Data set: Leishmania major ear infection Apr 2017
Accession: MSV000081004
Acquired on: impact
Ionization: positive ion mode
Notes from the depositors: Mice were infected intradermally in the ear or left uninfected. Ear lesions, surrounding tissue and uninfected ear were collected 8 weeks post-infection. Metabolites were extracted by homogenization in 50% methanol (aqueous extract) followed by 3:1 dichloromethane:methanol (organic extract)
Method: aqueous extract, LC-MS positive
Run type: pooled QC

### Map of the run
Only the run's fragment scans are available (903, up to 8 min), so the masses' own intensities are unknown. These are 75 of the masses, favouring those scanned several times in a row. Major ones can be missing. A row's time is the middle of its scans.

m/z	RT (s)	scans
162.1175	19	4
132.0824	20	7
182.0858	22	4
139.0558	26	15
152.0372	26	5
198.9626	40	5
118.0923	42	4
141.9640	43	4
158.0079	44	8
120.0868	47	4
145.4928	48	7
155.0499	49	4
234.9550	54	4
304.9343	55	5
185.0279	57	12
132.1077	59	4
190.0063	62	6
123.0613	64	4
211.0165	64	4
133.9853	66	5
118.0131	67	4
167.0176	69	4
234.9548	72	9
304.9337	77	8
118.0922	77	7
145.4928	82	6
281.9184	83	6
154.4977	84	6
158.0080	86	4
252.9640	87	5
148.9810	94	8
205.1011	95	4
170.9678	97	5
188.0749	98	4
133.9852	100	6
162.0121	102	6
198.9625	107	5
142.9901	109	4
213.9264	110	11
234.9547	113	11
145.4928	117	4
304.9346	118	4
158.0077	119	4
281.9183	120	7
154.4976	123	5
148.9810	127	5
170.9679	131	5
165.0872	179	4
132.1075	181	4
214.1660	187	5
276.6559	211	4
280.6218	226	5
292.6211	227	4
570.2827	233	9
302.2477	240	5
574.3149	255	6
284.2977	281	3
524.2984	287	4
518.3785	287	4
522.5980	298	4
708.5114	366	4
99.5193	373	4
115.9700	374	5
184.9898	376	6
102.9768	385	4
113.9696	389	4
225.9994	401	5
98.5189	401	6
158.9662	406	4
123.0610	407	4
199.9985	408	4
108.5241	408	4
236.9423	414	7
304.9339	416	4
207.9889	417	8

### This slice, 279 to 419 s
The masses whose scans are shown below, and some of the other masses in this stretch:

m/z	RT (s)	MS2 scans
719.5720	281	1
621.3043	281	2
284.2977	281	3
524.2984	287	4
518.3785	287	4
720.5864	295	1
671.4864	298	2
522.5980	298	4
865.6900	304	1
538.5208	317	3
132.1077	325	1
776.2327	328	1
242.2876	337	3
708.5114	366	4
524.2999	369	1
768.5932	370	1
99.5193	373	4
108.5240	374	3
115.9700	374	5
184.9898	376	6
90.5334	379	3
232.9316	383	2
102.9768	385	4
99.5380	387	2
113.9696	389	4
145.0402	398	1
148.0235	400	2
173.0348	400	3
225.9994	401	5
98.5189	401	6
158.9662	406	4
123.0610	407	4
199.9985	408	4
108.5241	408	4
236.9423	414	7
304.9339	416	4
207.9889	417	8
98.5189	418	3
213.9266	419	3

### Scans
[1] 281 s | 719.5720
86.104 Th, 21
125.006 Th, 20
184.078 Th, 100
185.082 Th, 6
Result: Tentative composition C39H80N2O7P+.
Assigned peaks:
- 184.078 = C12H10NO+

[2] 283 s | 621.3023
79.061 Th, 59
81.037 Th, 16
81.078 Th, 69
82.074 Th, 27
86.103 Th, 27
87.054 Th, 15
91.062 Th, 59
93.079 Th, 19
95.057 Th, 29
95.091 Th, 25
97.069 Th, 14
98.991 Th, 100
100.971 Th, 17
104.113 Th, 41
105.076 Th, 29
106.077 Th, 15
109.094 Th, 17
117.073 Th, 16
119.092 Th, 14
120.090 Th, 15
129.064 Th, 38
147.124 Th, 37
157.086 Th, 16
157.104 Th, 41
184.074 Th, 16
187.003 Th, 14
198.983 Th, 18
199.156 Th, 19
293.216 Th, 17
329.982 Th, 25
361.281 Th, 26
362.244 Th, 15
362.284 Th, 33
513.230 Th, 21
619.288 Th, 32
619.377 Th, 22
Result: Tentative composition C29H50O12P+. A better scan would help confirm this. Much of the strong signal is not assigned to this ion.

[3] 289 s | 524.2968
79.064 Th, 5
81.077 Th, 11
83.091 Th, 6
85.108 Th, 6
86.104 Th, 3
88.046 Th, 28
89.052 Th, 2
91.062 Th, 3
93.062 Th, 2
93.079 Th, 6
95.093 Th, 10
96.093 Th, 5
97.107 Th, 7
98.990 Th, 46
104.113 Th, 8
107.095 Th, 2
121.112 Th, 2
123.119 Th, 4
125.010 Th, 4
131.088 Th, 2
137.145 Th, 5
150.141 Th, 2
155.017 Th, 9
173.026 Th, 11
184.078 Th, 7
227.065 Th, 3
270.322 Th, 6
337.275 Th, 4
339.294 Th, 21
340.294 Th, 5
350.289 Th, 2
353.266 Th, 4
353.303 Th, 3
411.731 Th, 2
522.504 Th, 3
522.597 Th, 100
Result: Tentative composition C24H47NO9P+. A better scan would help confirm this. Much of the strong signal is not assigned to this ion.

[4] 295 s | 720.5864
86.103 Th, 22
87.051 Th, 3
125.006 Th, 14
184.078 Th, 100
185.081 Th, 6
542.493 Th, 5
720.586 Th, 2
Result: Likely the lipid PC O-32:0 (C40H82NO7P, [M+H]+). A better scan would help confirm this.
Assigned peaks:
- 184.078 = C12H10NO+
- 720.586 = precursor

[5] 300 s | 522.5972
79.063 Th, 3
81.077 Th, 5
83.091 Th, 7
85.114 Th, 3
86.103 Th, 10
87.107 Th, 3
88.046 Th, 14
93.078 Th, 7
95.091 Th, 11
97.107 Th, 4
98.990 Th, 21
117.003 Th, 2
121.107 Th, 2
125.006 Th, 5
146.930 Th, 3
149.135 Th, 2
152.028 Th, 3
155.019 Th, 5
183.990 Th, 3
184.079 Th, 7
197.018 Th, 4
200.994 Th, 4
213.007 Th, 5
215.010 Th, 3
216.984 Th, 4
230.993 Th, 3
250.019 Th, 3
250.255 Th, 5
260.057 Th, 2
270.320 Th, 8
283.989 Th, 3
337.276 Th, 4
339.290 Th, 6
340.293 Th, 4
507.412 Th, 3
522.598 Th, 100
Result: Tentative composition C36H76N+.

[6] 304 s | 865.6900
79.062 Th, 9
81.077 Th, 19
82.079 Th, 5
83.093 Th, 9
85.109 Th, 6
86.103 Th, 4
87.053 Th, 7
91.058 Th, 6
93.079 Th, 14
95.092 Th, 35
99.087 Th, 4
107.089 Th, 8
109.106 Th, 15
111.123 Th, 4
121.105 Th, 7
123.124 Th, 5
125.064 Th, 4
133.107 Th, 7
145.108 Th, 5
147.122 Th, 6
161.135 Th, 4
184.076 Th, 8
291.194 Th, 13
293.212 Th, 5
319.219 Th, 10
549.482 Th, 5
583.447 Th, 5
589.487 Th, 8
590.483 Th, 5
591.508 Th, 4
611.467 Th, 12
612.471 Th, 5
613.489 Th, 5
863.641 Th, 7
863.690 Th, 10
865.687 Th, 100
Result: Tentative composition C53H94NaO7+. The call may need more than this one scan.

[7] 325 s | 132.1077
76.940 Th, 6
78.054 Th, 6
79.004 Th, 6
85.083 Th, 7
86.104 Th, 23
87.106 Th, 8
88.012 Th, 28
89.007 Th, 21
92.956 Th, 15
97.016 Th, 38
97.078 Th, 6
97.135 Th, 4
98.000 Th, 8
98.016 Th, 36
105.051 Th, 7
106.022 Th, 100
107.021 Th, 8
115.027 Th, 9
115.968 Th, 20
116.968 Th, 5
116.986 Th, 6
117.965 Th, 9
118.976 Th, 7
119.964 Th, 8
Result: No formula scored well. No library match.

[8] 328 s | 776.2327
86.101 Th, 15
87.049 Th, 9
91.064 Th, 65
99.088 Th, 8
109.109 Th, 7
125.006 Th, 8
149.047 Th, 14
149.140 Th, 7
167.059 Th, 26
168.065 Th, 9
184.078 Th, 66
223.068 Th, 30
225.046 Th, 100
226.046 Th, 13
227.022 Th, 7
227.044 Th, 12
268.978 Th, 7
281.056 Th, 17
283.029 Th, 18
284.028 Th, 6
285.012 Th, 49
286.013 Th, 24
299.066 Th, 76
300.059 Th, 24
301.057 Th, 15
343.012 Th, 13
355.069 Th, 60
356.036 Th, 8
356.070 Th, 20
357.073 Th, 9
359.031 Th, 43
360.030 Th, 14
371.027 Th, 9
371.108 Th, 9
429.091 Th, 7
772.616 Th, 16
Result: Likely siloxane background ion.

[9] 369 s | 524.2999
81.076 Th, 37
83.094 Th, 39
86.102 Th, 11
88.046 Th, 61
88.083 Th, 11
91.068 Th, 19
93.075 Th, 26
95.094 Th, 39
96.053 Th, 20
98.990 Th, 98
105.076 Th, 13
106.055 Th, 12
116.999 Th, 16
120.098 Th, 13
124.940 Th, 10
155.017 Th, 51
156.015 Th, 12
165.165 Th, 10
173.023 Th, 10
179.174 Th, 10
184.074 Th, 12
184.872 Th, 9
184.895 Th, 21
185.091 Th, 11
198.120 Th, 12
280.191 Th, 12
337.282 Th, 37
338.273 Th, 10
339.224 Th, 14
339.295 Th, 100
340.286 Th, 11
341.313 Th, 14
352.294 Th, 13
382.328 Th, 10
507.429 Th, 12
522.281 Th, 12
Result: Ion formula C24H47NO9P+; adduct and structure open.

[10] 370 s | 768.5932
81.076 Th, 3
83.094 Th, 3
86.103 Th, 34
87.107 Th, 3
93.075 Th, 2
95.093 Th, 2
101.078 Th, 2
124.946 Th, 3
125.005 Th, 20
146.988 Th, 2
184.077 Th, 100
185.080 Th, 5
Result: Likely the lipid PC O-36:4 (C44H82NO7P, [M+H]+).
Assigned peaks:
- 184.077 = C12H10NO+

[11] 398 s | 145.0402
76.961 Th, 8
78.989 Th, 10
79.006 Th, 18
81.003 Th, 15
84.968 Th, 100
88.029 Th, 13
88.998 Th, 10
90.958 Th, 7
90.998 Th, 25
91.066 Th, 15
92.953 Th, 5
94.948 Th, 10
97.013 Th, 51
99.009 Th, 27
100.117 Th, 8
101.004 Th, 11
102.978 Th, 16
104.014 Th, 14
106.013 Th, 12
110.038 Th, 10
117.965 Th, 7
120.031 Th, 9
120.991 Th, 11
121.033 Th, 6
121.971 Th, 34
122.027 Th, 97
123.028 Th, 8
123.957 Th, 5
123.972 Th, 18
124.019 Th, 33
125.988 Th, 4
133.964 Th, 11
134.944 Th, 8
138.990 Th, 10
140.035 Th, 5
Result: No formula scored well. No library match.

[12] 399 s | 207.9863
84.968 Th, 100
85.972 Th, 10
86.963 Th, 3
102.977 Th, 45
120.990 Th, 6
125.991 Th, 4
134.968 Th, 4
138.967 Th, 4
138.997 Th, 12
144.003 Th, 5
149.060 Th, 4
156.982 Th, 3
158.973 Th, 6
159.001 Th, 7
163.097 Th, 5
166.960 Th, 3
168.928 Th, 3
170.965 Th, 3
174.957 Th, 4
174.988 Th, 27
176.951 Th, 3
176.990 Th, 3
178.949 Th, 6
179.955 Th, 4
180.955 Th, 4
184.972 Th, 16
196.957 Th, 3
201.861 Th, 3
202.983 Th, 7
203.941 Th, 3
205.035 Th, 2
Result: Likely inorganic or metal-containing ion.

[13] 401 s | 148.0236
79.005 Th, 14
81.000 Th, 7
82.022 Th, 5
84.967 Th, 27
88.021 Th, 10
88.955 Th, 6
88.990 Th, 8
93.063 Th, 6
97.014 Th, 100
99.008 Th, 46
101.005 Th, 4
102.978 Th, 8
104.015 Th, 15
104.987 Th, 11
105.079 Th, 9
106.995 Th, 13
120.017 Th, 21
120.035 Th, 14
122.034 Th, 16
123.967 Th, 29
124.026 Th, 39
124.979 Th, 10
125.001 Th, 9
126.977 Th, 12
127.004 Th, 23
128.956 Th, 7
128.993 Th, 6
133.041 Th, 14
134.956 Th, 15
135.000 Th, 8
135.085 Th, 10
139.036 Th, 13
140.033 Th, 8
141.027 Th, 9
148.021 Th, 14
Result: Ranked ion formulas (unconfirmed): C4H6NO5+, score 0.08. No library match.

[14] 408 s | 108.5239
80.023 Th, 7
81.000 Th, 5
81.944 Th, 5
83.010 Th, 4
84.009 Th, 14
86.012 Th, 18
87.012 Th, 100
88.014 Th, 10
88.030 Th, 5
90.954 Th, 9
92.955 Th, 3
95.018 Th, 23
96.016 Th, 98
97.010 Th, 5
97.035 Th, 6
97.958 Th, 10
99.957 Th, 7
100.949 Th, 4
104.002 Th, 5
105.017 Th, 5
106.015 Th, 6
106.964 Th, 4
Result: No formula scored well. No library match.

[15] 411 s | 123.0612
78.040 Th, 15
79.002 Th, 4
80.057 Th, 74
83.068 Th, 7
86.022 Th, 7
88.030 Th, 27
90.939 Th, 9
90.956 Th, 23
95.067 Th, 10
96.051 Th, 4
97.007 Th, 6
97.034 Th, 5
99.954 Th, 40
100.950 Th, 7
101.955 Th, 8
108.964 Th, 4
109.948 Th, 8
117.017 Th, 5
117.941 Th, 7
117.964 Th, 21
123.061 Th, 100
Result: Losses from the precursor: CO to 95.067, HNCO to 80.057, CH3NO to 78.040. No formula scored well. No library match.

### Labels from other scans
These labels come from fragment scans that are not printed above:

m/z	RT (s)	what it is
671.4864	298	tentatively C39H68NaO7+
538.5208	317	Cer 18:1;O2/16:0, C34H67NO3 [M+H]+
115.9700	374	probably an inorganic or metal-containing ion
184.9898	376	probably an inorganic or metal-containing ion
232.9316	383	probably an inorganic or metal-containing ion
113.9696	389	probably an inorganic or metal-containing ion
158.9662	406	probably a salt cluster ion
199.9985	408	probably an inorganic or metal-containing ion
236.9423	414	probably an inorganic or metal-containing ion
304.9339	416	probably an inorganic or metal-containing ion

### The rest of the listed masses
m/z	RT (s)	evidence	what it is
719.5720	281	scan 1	tentatively C39H80N2O7P+
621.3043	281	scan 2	tentatively C29H50O12P+ (the spectrum may be mixed)
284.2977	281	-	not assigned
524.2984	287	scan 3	tentatively C24H47NO9P+ (the spectrum may be mixed)
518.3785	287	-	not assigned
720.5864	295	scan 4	likely PC O-32:0, C40H82NO7P [M+H]+
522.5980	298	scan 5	tentatively C36H76N+
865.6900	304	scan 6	tentatively C53H94NaO7+
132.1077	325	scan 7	not assigned
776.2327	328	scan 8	probably a siloxane background ion
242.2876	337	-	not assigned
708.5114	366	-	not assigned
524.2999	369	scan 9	probably C24H47NO9P+
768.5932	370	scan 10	likely PC O-36:4, C44H82NO7P [M+H]+
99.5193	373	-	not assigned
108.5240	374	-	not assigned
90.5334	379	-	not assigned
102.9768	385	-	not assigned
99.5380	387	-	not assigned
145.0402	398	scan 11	not assigned
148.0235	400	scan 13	not assigned
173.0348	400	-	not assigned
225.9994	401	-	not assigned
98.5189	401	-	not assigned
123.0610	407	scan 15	not assigned
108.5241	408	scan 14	not assigned
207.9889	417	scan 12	probably an inorganic or metal-containing ion
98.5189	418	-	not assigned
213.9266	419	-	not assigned